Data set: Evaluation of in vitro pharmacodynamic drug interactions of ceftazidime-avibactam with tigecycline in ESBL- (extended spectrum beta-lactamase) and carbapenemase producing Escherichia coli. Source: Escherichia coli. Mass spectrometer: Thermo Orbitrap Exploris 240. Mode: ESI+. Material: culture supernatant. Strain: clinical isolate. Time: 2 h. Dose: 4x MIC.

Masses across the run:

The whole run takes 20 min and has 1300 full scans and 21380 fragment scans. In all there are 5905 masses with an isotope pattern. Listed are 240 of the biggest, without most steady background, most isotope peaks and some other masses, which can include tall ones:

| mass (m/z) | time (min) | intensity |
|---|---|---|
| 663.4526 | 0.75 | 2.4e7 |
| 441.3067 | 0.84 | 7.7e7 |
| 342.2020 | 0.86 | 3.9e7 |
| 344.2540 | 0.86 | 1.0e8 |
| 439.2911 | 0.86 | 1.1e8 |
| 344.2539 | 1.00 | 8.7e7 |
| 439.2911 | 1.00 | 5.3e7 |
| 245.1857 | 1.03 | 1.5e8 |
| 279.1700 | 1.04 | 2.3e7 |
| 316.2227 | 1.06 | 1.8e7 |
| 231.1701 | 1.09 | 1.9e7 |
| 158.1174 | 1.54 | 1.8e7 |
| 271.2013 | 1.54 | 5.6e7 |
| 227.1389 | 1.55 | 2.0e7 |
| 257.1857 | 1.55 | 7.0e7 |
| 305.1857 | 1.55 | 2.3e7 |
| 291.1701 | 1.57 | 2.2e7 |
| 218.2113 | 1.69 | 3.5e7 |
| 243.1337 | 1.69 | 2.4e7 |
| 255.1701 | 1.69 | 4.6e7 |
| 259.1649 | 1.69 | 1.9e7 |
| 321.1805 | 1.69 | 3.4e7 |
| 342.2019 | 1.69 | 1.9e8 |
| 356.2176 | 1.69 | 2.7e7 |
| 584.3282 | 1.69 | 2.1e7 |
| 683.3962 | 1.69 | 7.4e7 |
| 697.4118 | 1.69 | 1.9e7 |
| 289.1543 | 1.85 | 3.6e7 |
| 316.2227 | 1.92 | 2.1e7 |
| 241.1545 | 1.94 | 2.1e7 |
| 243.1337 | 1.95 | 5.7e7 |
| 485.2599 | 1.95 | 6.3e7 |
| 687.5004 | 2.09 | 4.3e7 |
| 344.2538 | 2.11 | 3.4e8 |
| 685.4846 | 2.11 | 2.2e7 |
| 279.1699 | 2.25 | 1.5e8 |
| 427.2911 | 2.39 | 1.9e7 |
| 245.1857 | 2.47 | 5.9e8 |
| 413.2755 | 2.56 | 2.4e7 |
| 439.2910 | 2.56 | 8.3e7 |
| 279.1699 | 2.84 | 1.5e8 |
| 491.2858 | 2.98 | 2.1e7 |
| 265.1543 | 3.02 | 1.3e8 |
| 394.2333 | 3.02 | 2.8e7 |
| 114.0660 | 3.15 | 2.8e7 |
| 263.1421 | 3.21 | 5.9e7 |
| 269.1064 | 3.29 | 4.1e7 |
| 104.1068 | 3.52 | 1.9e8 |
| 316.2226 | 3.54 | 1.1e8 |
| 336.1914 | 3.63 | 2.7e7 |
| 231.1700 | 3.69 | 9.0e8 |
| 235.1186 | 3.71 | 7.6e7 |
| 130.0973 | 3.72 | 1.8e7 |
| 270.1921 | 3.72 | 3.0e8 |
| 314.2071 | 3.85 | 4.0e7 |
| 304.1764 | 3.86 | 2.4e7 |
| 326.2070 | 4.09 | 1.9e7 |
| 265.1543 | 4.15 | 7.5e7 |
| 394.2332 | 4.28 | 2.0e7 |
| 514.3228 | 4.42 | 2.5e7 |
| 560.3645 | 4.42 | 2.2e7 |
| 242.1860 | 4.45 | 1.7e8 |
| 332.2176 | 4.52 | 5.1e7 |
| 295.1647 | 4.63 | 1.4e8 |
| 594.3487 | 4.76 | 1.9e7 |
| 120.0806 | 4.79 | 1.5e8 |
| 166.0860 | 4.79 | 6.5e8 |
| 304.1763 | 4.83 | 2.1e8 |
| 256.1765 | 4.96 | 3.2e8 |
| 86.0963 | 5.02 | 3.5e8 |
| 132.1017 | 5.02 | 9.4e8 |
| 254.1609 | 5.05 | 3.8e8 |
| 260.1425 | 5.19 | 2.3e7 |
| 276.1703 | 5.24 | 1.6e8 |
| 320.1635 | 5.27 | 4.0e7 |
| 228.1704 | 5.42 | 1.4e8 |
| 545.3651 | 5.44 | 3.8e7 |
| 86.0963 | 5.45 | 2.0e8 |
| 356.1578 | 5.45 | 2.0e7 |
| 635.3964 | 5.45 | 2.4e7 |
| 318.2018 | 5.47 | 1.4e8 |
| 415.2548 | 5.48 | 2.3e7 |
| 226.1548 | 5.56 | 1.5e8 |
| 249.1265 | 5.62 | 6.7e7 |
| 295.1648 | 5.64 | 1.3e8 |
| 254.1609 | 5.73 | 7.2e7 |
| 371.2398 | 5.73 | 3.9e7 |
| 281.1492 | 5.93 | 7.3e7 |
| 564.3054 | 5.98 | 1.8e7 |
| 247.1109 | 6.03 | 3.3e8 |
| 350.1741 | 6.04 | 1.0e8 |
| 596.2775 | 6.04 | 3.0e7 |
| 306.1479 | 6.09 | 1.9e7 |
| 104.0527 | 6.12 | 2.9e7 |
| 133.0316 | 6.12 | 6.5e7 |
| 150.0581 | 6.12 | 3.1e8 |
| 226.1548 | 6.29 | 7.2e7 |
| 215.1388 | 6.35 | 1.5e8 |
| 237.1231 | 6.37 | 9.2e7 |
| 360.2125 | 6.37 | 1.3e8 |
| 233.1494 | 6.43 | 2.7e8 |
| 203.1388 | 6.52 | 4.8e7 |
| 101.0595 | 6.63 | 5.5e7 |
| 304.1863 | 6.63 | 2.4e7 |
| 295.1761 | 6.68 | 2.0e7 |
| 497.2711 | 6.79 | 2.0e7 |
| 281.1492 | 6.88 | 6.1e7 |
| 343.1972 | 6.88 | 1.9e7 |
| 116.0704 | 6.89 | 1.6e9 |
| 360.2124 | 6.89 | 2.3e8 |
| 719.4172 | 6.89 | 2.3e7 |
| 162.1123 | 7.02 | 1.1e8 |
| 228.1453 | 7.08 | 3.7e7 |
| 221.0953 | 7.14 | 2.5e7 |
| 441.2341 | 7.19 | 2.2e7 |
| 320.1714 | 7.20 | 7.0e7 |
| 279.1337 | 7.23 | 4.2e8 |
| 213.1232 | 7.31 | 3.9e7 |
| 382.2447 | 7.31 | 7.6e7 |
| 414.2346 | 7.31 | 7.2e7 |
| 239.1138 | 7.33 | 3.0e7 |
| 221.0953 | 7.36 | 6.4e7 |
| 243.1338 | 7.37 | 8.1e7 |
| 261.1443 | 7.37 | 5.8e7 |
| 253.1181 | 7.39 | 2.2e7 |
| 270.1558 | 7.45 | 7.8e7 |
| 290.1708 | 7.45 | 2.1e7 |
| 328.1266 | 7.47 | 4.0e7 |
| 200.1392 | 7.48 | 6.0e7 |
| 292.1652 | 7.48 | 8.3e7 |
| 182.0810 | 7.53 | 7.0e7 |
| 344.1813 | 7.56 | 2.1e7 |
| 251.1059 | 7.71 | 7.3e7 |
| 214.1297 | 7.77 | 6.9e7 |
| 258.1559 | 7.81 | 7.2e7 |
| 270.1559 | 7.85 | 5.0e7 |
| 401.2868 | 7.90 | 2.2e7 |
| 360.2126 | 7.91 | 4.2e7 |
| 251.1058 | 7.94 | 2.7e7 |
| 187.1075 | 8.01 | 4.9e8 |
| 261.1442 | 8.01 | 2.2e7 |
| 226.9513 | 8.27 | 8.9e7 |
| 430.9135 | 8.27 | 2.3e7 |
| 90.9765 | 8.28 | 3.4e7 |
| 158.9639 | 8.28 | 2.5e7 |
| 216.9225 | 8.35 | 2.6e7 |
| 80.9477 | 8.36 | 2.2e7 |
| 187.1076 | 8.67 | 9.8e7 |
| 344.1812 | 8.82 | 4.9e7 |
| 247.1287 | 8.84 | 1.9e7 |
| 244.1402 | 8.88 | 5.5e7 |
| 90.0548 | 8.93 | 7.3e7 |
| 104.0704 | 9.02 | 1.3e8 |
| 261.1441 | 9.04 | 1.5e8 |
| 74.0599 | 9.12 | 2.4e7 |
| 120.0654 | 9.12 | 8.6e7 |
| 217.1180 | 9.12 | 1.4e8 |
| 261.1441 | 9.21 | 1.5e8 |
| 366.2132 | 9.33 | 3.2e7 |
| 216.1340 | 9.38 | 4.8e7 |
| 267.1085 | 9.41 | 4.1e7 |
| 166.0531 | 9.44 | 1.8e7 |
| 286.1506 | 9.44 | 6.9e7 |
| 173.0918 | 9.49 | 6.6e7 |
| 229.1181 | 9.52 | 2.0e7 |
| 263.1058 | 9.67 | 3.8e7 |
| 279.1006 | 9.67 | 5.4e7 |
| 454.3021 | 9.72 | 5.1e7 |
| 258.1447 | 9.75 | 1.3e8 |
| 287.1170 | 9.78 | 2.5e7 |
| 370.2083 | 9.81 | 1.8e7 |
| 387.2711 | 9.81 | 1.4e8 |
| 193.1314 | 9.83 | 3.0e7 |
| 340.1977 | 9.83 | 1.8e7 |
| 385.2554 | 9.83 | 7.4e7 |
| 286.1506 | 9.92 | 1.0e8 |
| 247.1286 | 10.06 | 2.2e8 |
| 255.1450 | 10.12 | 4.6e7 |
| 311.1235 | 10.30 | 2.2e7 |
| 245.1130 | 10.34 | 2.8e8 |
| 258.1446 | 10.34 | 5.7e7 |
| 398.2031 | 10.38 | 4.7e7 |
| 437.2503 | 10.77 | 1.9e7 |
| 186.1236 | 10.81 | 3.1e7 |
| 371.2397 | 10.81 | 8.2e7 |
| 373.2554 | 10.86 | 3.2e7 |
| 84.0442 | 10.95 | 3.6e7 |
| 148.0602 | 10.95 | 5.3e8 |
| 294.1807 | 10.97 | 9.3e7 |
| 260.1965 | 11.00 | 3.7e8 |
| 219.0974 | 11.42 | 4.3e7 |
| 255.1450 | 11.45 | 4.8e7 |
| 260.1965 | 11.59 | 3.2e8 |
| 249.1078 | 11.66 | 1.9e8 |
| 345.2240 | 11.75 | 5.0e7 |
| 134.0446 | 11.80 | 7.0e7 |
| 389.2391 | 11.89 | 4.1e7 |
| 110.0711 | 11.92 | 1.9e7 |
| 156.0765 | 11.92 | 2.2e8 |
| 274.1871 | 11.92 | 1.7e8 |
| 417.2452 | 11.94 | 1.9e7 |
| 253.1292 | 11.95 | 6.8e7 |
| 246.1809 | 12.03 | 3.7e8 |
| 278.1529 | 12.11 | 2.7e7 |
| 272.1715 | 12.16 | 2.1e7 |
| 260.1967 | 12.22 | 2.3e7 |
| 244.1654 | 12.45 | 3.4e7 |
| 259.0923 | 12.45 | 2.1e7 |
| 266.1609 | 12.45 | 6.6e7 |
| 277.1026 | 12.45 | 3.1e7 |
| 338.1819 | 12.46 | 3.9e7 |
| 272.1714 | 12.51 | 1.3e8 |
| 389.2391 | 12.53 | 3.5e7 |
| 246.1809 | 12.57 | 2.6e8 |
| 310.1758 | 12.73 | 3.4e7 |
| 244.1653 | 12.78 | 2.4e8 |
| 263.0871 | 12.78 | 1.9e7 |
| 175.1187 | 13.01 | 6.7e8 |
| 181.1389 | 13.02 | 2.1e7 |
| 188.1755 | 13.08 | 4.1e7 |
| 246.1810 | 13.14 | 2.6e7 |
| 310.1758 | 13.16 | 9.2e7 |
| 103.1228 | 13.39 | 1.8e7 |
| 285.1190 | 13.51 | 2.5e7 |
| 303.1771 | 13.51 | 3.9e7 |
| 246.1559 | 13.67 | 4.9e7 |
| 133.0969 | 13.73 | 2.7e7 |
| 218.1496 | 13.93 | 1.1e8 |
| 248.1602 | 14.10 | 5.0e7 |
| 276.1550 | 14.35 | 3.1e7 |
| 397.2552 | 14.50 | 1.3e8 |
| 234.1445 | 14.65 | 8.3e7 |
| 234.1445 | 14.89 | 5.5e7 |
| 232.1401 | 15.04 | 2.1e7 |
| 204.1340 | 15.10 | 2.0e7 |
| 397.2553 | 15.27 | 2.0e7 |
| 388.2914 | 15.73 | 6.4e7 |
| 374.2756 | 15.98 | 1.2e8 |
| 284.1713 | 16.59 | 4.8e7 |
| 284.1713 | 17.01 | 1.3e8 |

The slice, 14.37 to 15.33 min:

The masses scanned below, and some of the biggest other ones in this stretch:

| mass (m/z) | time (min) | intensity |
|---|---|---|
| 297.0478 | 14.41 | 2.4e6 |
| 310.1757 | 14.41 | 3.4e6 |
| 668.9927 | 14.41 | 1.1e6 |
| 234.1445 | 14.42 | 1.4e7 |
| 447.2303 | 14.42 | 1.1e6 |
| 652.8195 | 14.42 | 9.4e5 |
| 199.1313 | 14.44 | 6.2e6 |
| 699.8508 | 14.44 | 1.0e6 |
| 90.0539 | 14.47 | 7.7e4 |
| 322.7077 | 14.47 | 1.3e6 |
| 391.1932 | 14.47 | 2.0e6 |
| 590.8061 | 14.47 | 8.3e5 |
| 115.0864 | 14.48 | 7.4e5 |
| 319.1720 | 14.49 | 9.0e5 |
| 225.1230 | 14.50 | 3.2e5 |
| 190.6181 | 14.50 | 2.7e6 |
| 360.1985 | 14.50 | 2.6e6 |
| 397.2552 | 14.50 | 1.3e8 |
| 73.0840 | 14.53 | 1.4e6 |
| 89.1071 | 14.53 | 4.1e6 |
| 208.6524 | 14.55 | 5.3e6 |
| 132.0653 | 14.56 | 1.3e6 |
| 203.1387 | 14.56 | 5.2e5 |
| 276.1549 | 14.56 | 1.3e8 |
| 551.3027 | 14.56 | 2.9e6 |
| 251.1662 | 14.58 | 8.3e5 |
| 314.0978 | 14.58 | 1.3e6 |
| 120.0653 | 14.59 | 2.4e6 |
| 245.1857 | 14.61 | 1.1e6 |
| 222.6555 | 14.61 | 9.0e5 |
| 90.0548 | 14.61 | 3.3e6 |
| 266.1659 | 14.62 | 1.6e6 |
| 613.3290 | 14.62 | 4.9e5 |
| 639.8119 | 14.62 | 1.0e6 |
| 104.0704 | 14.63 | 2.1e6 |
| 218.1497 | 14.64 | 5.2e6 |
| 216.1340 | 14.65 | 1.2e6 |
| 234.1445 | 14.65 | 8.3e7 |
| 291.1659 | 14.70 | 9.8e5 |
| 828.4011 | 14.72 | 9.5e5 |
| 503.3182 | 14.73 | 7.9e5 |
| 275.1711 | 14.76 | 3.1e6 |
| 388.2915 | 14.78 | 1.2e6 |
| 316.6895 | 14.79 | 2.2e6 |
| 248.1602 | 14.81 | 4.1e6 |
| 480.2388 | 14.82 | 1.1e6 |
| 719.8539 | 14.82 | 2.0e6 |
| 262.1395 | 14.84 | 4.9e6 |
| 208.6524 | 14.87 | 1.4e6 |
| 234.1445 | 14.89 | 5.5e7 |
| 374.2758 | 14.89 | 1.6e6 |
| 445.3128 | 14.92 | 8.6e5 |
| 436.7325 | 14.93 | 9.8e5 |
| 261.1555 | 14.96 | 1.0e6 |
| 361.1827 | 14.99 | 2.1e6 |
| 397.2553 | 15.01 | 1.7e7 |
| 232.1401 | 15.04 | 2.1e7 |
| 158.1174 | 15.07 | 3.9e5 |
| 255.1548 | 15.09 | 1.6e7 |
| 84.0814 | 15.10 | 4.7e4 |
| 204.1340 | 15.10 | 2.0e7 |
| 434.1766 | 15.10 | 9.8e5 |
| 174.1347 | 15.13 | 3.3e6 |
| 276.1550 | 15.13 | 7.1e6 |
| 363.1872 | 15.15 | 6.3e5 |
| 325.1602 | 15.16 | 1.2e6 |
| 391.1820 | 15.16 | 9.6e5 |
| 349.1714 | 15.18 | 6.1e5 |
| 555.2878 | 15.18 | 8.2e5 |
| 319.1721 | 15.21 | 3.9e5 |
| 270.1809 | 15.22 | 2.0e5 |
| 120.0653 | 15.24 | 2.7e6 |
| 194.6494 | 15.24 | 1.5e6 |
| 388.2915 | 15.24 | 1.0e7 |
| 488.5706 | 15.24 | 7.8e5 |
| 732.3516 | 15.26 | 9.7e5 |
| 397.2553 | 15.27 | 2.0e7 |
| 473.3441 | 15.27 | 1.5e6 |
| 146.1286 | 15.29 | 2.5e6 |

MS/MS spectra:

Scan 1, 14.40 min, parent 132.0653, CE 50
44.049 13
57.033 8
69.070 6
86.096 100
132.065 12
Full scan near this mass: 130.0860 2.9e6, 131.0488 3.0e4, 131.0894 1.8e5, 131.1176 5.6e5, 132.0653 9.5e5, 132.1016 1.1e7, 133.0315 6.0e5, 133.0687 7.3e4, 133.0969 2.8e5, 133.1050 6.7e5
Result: Composition C5H10NO3+; not identified further. Some main peaks are unassigned, so the spectrum may be mixed. The spectrum may be mixed.

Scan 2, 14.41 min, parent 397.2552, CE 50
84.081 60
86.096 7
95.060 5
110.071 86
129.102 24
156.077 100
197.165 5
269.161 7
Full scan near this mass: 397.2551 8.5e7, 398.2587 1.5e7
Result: [M+H]+ of C18H32N6O4; a weak lead is CC(C)CC(NC(=O)C(Cc1cnc[nH]1)NC(=O)C(N)CCCCN)C(=O)O or something close to it. Confidence 0.52.
Assigned peaks:
- 84.081 C5H10N+
- 86.096 C5H12N+
- 95.060 C5H7N2+
- 110.071 C5H8N3+
- 129.102 C6H13N2O+
- 156.077 C6H10N3O2+
- 197.165 C11H21N2O+
- 269.161 C12H21N4O3+

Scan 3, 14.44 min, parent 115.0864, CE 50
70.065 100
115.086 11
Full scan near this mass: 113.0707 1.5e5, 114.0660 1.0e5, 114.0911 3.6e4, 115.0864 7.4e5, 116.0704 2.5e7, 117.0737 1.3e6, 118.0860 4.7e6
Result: Composition C5H11N2O+; not identified further. Confidence 1.00.
Assigned peaks:
- 70.065 C4H8N+ (CH3NO lost)
- 115.086 C5H11N2O+ (precursor)

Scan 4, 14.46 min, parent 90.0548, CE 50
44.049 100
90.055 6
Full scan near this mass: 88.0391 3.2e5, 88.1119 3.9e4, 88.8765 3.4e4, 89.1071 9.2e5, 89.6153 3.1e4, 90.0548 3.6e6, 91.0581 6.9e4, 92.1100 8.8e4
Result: Tentatively Alanine, CC(N)C(=O)O (C3H7NO2, [M+H]+). Confidence 0.65.
Candidates for C3H7NO2 [M+H]+, with the chance of each:
- Alanine, CC(N)C(=O)O, p=0.65
- Sarcosine, CNCC(=O)O, p=0.06
- something else, p=0.29
Assigned peaks:
- 44.049 C2H6N+ (CH2O2 lost)
- 90.055 C3H8NO2+ (precursor)

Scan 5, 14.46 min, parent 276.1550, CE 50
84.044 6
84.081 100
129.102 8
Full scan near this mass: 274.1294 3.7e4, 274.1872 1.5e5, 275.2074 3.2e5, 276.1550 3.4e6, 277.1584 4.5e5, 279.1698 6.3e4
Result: [M+H]+ of C11H21N3O5; a weak lead is lysylglutamic acid, NCCCCC(N)C(=O)NC(CCC(=O)O)C(=O)O or something close to it. Confidence 0.54.
Assigned peaks:
- 84.044 C4H6NO+
- 84.081 C5H10N+
- 129.102 C6H13N2O+

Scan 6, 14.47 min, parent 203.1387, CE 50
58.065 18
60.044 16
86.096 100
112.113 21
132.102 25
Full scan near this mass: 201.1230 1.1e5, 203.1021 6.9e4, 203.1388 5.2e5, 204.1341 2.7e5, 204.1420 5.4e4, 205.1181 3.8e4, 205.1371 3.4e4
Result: Likely formula C9H18N2O3 ([M+H]+, ion C9H19N2O3+). Confidence 0.79.
Assigned peaks:
- 58.065 C3H8N+
- 60.044 C2H6NO+
- 86.096 C5H12N+
- 112.113 C7H14N+ (C2H5NO3 lost)
- 132.102 C6H14NO2+ (C3H5NO lost)

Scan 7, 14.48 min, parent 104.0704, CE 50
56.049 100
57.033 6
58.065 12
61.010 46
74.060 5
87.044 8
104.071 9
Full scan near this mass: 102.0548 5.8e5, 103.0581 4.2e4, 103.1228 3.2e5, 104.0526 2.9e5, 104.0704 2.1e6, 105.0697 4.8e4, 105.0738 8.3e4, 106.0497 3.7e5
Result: Likely formula C4H9NO2 ([M+H]+, ion C4H10NO2+). Confidence 0.86.
Candidates for C4H9NO2 [M+H]+, with the chance of each:
- (3-aminooxetan-3-yl)methanol, NC1(CO)COC1, p=0.11
- something else, p=0.89
Assigned peaks:
- 56.049 C3H6N+ (CH4O2 lost)
- 57.033 C3H5O+ (CH5NO lost)
- 58.065 C3H8N+ (CH2O2 lost)
- 74.060 C3H8NO+ (CH2O lost)
- 87.044 C4H7O2+ (NH3 lost)
- 104.071 C4H10NO2+ (precursor)

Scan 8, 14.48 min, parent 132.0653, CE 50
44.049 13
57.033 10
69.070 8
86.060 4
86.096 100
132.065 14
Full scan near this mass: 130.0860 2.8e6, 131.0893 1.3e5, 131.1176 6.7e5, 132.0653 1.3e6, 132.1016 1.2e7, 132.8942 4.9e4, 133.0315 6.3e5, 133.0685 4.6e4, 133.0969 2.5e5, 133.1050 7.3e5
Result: Composition C5H10NO3+; not identified further. Some main peaks are unassigned, so the spectrum may be mixed. The spectrum may be mixed.

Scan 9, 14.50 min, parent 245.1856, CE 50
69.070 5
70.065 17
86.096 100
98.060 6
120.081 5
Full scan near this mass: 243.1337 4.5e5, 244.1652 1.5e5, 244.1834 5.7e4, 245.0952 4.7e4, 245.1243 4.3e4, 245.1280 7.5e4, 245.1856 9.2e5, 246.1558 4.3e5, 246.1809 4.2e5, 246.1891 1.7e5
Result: [M+H]+ of C12H24N2O3; a weak lead is H-Leu-Ile-OH, CCC(C)C(NC(=O)C(N)CC(C)C)C(=O)O or something close to it. Confidence 0.56. Likely class: Carboxylic acids and derivatives.
Assigned peaks:
- 69.070 C5H9+
- 70.065 C4H8N+
- 86.096 C5H12N+
- 98.060 C5H8NO+
- 120.081 C8H10N+

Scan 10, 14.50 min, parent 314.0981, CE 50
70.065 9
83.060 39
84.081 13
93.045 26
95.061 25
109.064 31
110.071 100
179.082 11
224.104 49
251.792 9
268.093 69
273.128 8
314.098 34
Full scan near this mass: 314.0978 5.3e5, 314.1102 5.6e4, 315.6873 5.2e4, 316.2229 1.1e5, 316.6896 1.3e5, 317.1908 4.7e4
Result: Likely formula C12H15N3O7 ([M+H]+, ion C12H16N3O7+). Confidence 0.80.
Assigned peaks:
- 70.065 C4H8N+
- 83.060 C4H7N2+
- 84.081 C5H10N+
- 93.045 C5H5N2+
- 95.061 C5H7N2+
- 110.071 C5H8N3+
- 179.082 C9H11N2O2+
- 224.104 C10H14N3O3+ (C2H2O4 lost)
- 268.093 C11H14N3O5+ (CH2O2 lost)
- 314.098 C12H16N3O7+ (precursor)

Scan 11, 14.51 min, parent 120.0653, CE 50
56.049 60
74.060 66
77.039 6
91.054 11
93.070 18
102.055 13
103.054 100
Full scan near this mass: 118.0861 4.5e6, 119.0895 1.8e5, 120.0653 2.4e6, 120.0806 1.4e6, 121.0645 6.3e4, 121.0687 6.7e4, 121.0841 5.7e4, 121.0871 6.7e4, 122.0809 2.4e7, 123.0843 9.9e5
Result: Composition C4H10NO3+; not identified further. Confidence 1.00. Likely class: Carboxylic acids and derivatives.
Assigned peaks:
- 56.049 C3H6N+ (CH2O2 + H2O lost)
- 74.060 C3H8NO+ (CH2O2 lost)
- 102.055 C4H8NO2+ (H2O lost)

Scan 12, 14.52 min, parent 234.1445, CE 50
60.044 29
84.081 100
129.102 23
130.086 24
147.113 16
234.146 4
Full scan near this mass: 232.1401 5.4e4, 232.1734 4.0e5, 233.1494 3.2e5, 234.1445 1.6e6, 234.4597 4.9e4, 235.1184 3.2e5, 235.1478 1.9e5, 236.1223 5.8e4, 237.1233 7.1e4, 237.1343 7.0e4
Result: Likely Seryl-lysine, NCCCCC(NC(=O)C(N)CO)C(=O)O or a close isomer (C9H19N3O4, [M+H]+). Confidence 0.78.
Assigned peaks:
- 60.044 C2H6NO+
- 84.081 C5H10N+
- 129.102 C6H13N2O+
- 130.086 C6H12NO2+
- 147.113 C6H15N2O2+ (C3H5NO2 lost)
- 234.146 C9H20N3O4+ (precursor)

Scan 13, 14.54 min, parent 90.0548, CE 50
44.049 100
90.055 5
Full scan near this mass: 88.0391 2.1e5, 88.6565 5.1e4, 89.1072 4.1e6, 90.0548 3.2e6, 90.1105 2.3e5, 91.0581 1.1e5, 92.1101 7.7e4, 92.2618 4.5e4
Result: Tentatively Alanine, CC(N)C(=O)O (C3H7NO2, [M+H]+). Confidence 0.65. Likely class: Carboxylic acids and derivatives.
Candidates for C3H7NO2 [M+H]+, with the chance of each:
- Alanine, CC(N)C(=O)O, p=0.65
- Sarcosine, CNCC(=O)O, p=0.06
- something else, p=0.29
Assigned peaks:
- 44.049 C2H6N+ (CH2O2 lost)
- 90.055 C3H8NO2+ (precursor)

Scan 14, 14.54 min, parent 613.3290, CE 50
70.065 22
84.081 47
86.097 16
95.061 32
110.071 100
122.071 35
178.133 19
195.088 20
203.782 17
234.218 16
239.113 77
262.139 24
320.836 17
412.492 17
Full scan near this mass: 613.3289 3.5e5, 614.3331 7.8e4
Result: Likely formula C26H44N8O9 ([M+H]+, ion C26H45N8O9+). Confidence 0.87.
Assigned peaks:
- 70.065 C4H8N+
- 84.081 C5H10N+
- 86.097 C5H12N+
- 95.061 C5H7N2+
- 110.071 C5H8N3+
- 122.071 C6H8N3+
- 178.133 C10H16N3+
- 234.218 C11H28N3O2+
- 262.139 C10H20N3O5+

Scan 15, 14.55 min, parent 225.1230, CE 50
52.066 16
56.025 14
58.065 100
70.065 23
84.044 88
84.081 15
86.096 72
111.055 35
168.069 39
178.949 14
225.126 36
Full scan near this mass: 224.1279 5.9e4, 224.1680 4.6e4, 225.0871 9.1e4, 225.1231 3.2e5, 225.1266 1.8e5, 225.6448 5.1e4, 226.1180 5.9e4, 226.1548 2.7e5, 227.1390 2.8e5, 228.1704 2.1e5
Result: Composition C11H17N2O3+; not identified further. This scan alone may not settle the call. Confidence 0.97.
Assigned peaks:
- 58.065 C3H8N+
- 70.065 C4H8N+
- 84.044 C4H6NO+
- 84.081 C5H10N+
- 86.096 C5H12N+
- 111.055 C5H7N2O+

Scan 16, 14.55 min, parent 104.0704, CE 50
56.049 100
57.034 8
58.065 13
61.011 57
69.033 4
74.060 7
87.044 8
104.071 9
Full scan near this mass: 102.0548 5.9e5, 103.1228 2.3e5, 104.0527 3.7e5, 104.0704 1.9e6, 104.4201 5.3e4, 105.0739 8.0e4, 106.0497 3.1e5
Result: Likely formula C4H9NO2 ([M+H]+, ion C4H10NO2+). Confidence 0.86.
Candidates for C4H9NO2 [M+H]+, with the chance of each:
- (3-aminooxetan-3-yl)methanol, NC1(CO)COC1, p=0.11
- something else, p=0.89
Assigned peaks:
- 56.049 C3H6N+ (CH4O2 lost)
- 57.034 C3H5O+ (CH5NO lost)
- 58.065 C3H8N+ (CH2O2 lost)
- 69.033 C4H5O+ (H2O + NH3 lost)
- 74.060 C3H8NO+ (CH2O lost)
- 87.044 C4H7O2+ (NH3 lost)
- 104.071 C4H10NO2+ (precursor)

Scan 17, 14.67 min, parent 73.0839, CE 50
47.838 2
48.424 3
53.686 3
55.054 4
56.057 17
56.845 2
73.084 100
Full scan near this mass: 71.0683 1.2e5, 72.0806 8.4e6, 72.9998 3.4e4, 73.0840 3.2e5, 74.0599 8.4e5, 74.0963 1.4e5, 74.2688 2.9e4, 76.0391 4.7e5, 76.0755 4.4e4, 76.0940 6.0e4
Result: Composition C4H10N+; not identified further. The selected precursor is its M+1 isotope peak.

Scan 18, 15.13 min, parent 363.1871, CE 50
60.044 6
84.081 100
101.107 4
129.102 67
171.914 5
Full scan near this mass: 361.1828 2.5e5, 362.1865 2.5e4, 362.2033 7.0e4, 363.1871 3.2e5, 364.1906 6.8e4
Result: Likely formula C14H26N4O7 ([M+H]+, ion C14H27N4O7+). Confidence 0.96.
Assigned peaks:
- 60.044 C2H6NO+
- 84.081 C5H10N+
- 101.107 C5H13N2+
- 129.102 C6H13N2O+

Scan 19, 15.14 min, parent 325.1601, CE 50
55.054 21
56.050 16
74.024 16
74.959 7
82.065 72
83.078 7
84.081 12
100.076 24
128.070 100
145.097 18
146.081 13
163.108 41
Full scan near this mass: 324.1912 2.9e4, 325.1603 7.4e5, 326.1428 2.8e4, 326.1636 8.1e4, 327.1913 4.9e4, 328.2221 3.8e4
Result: Likely formula C12H24N2O8 ([M+H]+, ion C12H25N2O8+). Confidence 0.99.
Candidates for C12H24N2O8 [M+H]+, with the chance of each:
- 5-(beta-galactosyloxy)-lysine, NCC(CCC(N)C(=O)O)OC1OC(CO)C(O)C(O)C1O, p=0.45
- something else, p=0.55
Assigned peaks:
- 55.054 C4H7+
- 56.050 C3H6N+
- 74.024 C2H4NO2+
- 82.065 C5H8N+
- 84.081 C5H10N+
- 100.076 C5H10NO+
- 128.070 C6H10NO2+
- 145.097 C6H13N2O2+
- 146.081 C6H12NO3+
- 163.108 C6H15N2O3+

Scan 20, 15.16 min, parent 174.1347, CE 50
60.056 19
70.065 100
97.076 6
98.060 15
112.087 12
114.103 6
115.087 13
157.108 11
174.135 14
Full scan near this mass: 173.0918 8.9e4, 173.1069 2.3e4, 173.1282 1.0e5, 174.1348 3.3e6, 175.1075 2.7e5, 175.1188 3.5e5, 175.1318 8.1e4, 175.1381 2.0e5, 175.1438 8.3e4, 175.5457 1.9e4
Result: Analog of Arginine (N=C(N)NCCCC(N)C(=O)O); mass difference -0.9840, +HN -O. Ion C6H16N5O+, neutral C6H15N5O. Likely change: O replaced by NH (such as acid to amide). The formula is firmer than the structure.
Assigned peaks:
- 70.065 C4H8N+
- 97.076 C5H9N2+ (CH7N3O lost)
- 112.087 C5H10N3+ (CH6N2O lost)
- 114.103 C5H12N3+ (CH4N2O lost)
- 115.087 C5H11N2O+ (CH5N3 lost)
- 157.108 C6H13N4O+ (NH3 lost)
- 174.135 C6H16N5O+ (precursor)

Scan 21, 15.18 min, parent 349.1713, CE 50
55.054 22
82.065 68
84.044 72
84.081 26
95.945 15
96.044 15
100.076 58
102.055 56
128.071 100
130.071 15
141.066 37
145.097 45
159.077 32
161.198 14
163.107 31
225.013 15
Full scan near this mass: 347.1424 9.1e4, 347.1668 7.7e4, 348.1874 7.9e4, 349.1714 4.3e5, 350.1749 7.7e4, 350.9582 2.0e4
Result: Likely formula C13H24N4O7 ([M+H]+, ion C13H25N4O7+). Confidence 0.99.
Assigned peaks:
- 55.054 C4H7+
- 82.065 C5H8N+
- 84.044 C4H6NO+
- 84.081 C5H10N+
- 96.044 C5H6NO+
- 100.076 C5H10NO+
- 102.055 C4H8NO2+
- 128.071 C6H10NO2+
- 141.066 C6H9N2O2+
- 145.097 C6H13N2O2+
- 159.077 C6H11N2O3+
- 163.107 C6H15N2O3+

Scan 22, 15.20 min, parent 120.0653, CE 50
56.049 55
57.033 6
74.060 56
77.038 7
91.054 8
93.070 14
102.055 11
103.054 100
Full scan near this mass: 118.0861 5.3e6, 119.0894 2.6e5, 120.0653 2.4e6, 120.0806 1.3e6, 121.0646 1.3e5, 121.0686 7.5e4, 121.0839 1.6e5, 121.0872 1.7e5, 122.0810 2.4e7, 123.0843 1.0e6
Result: Composition C4H10NO3+; not identified further. Confidence 1.00.
Assigned peaks:
- 56.049 C3H6N+ (CH2O2 + H2O lost)
- 57.033 C3H5O+ (CH5NO2 lost)
- 74.060 C3H8NO+ (CH2O2 lost)
- 102.055 C4H8NO2+ (H2O lost)

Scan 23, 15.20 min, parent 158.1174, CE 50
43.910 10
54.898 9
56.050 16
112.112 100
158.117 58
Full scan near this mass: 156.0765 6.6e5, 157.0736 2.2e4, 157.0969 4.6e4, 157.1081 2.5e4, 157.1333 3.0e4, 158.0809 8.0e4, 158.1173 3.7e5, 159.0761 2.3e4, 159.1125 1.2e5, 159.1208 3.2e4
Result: Likely formula C8H15NO2 ([M+H]+, ion C8H16NO2+). Confidence 0.73. Likely class: Carboxylic acids and derivatives.
Assigned peaks:
- 56.050 C3H6N+
- 112.112 C7H14N+ (CH2O2 lost)
- 158.117 C8H16NO2+ (precursor)

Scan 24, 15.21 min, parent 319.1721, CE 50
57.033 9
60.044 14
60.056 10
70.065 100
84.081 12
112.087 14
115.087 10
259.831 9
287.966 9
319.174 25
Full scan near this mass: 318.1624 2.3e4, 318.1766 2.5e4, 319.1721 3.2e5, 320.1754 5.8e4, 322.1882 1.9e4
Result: Likely formula C11H22N6O5 ([M+H]+, ion C11H23N6O5+). Confidence 0.97.
Candidates for C11H22N6O5 [M+H]+, with the chance of each:
- Arg-Ser-Gly, NC(N)=NCCCC(N)C(=O)NC(CO)C(=O)NCC(=O)O, p=0.41
- Ser-Arg-Gly, NC(N)=NCCCC(NC(=O)C(N)CO)C(=O)NCC(=O)O, p=0.07
- something else, p=0.52
Assigned peaks:
- 57.033 C3H5O+
- 60.044 C2H6NO+
- 70.065 C4H8N+
- 84.081 C5H10N+
- 112.087 C5H10N3+
- 115.087 C5H11N2O+
- 319.174 C11H23N6O5+ (precursor)

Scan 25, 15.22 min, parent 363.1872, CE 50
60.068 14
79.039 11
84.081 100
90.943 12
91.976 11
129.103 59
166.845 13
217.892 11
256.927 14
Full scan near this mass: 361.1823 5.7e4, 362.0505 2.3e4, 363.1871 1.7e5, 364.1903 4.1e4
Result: Likely formula C14H26N4O7 ([M+H]+, ion C14H27N4O7+). This scan alone may not settle the call. Confidence 0.89.
Assigned peaks:
- 79.039 C2H7O3+
- 84.081 C5H10N+
- 129.103 C6H13N2O+

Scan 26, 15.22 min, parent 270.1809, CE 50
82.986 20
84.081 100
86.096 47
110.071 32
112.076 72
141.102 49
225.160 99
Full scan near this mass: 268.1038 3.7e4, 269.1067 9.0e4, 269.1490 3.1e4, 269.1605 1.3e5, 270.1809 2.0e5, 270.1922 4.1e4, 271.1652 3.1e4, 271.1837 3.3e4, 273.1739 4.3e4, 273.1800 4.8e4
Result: Composition C13H24N3O3+; not identified further. Confidence 0.94.
Assigned peaks:
- 84.081 C5H10N+
- 86.096 C5H12N+
- 110.071 C5H8N3+
- 112.076 C6H10NO+
- 141.102 C7H13N2O+
- 225.160 C12H21N2O2+ (CH3NO lost)

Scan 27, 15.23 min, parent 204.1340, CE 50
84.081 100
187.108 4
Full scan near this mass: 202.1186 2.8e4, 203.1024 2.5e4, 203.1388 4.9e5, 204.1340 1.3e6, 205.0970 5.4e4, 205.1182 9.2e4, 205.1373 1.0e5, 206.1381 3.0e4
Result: [M+H]+ of C8H17N3O3; a weak lead is lysylglycine, NCCCCC(N)C(=O)NCC(=O)O or something close to it. Confidence 0.67.
Assigned peaks:
- 84.081 C5H10N+
- 187.108 C8H15N2O3+ (NH3 lost)

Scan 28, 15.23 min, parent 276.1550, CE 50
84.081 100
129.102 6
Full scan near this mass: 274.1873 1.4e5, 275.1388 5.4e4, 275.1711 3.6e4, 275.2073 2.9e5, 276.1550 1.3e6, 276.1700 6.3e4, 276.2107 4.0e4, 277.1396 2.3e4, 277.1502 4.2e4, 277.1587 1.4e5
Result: [M+H]+ of C11H21N3O5; a weak lead is lysylglutamic acid, NCCCCC(N)C(=O)NC(CCC(=O)O)C(=O)O or something close to it. Confidence 0.54.
Assigned peaks:
- 84.081 C5H10N+
- 129.102 C6H13N2O+

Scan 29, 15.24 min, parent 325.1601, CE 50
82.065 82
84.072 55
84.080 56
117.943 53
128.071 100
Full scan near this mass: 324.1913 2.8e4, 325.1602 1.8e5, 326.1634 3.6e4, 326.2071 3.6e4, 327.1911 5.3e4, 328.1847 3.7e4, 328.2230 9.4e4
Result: Likely formula C12H24N2O8 ([M+H]+, ion C12H25N2O8+). Confidence 0.82.
Candidates for C12H24N2O8 [M+H]+, with the chance of each:
- 5-(beta-galactosyloxy)-lysine, NCC(CCC(N)C(=O)O)OC1OC(CO)C(O)C(O)C1O, p=0.44
- NCC(O)CCC(NC1OC(CO)C(O)C(O)C1O)C(=O)O, p=0.06
- NCCCCC(NC1OC(CO)C(O)C(O)C1O)C(=O)OO, p=0.05
- something else, p=0.45
Assigned peaks:
- 82.065 C5H8N+
- 84.080 C5H10N+
- 128.071 C6H10NO2+

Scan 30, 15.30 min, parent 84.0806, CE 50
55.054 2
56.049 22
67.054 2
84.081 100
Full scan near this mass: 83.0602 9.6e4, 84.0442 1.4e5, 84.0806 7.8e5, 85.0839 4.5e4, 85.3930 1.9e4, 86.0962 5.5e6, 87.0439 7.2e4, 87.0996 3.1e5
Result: Appears at about the same time as scan 27, whose fragments include this mass, so it may be a piece formed before the scan. Going by this scan only: Composition C5H10N+; not identified further. May be an in-source fragment. Confidence 1.00.
Assigned peaks:
- 55.054 C4H7+ (CH3N lost)
- 56.049 C3H6N+ (C2H4 lost)
- 67.054 C5H7+ (NH3 lost)
- 84.081 C5H10N+ (precursor)

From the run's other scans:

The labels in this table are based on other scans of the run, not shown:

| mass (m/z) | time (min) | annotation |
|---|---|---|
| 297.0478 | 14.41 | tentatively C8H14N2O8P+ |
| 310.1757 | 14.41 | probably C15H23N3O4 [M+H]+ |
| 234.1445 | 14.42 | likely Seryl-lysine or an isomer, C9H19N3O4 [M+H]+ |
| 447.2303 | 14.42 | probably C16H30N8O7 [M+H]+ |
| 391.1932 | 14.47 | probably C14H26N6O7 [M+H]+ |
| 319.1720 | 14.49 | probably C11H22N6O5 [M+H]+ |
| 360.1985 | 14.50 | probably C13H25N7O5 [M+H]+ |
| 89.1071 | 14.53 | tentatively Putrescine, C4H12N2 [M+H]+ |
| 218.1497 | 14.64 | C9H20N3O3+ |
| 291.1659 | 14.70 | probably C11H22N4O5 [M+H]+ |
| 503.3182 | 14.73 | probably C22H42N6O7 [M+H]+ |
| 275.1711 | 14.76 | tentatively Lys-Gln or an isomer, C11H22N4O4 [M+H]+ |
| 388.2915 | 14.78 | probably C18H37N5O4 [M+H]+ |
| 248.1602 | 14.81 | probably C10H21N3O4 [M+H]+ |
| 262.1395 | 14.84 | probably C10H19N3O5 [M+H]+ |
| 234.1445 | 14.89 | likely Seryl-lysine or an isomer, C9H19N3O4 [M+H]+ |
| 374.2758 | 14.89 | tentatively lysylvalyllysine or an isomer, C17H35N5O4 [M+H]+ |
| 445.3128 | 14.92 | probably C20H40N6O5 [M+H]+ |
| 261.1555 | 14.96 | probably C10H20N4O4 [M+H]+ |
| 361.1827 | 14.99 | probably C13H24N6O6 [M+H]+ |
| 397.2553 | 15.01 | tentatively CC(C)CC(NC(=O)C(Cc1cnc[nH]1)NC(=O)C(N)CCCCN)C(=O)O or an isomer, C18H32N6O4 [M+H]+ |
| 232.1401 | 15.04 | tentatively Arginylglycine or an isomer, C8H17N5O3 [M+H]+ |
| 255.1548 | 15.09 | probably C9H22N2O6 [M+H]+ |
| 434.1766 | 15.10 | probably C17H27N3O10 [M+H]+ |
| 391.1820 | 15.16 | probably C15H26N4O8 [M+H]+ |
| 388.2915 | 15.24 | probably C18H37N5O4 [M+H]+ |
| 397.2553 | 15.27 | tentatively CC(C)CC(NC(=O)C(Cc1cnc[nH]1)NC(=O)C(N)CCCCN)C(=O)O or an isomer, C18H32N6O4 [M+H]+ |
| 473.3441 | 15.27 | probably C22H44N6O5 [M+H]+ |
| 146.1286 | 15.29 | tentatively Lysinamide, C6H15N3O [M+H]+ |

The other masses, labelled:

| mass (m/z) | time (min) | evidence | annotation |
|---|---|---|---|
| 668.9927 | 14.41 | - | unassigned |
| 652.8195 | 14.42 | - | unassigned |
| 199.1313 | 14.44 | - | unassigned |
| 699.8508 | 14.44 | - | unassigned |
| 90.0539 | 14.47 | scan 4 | tentatively Alanine, C3H7NO2 [M+H]+ |
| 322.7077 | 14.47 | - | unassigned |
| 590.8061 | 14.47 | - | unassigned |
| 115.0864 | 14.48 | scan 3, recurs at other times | C5H11N2O+ (perhaps background, or a peak's tail) |
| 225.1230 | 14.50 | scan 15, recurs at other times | probably C11H17N2O3+ (perhaps background, or a peak's tail) |
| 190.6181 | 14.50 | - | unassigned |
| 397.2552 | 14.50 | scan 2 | tentatively CC(C)CC(NC(=O)C(Cc1cnc[nH]1)NC(=O)C(N)CCCCN)C(=O)O or an isomer, C18H32N6O4 [M+H]+ |
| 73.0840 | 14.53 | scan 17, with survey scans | probably an isotope peak of 72.0806 |
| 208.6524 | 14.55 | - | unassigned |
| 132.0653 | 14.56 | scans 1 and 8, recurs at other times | probably C5H10NO3+ (the spectrum may be mixed) (perhaps background, or a peak's tail) |
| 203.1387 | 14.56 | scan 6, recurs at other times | probably C9H18N2O3 [M+H]+ (perhaps background, or a peak's tail) |
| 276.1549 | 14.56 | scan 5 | tentatively lysylglutamic acid or an isomer, C11H21N3O5 [M+H]+ |
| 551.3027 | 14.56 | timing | probably [2M+H]+ of the molecule that gives 276.1549 (tentatively lysylglutamic acid or an isomer) |
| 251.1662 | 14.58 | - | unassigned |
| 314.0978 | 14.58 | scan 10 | probably C12H15N3O7 [M+H]+ |
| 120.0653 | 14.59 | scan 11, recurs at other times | C4H10NO3+ (perhaps background, or a peak's tail) |
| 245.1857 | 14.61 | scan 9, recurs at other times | tentatively H-Leu-Ile-OH or an isomer, C12H24N2O3 [M+H]+ (perhaps background, or a peak's tail) |
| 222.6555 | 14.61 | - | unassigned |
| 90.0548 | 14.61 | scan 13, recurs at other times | tentatively Alanine, C3H7NO2 [M+H]+ (perhaps background, or a peak's tail) |
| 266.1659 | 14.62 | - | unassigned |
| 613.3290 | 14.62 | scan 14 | probably C26H44N8O9 [M+H]+ |
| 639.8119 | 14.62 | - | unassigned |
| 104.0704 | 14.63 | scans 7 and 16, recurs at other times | probably C4H9NO2 [M+H]+ (perhaps background, or a peak's tail) |
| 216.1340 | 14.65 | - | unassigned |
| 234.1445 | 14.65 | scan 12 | likely Seryl-lysine or an isomer, C9H19N3O4 [M+H]+ |
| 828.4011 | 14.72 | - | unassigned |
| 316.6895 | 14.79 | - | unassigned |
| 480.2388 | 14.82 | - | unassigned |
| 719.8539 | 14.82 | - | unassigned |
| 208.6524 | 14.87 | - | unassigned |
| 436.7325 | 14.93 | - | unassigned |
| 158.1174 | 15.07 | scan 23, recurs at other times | probably C8H15NO2 [M+H]+ (perhaps background, or a peak's tail) |
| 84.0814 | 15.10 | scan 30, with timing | C5H10N+, probably an in-source fragment of the molecule that gives 204.1340 (tentatively lysylglycine or an isomer) |
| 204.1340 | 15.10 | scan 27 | tentatively lysylglycine or an isomer, C8H17N3O3 [M+H]+ |
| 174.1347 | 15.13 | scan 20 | C6H16N5O+ |
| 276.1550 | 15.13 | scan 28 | tentatively lysylglutamic acid or an isomer, C11H21N3O5 [M+H]+ |
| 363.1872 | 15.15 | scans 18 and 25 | probably C14H26N4O7 [M+H]+ |
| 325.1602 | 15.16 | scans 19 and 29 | probably C12H24N2O8 [M+H]+ |
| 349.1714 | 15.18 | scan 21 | probably C13H24N4O7 [M+H]+ |
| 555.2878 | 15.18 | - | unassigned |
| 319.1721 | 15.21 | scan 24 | probably C11H22N6O5 [M+H]+ |
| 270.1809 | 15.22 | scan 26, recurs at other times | C13H24N3O3+ (perhaps background, or a peak's tail) |
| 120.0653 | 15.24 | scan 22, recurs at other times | C4H10NO3+ (perhaps background, or a peak's tail) |
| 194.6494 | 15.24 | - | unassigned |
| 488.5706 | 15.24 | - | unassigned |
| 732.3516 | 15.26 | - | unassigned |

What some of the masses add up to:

- At 14.56 min, 2 masses probably come from one molecule, tentatively lysylglutamic acid or an isomer (C11H21N3O5): 276.1549 [M+H]+ and 551.3027 [2M+H]+.
- At 15.10 min, 2 masses probably come from one molecule, tentatively lysylglycine or an isomer (C8H17N3O3): 204.1340 [M+H]+ and 84.0814 fragment.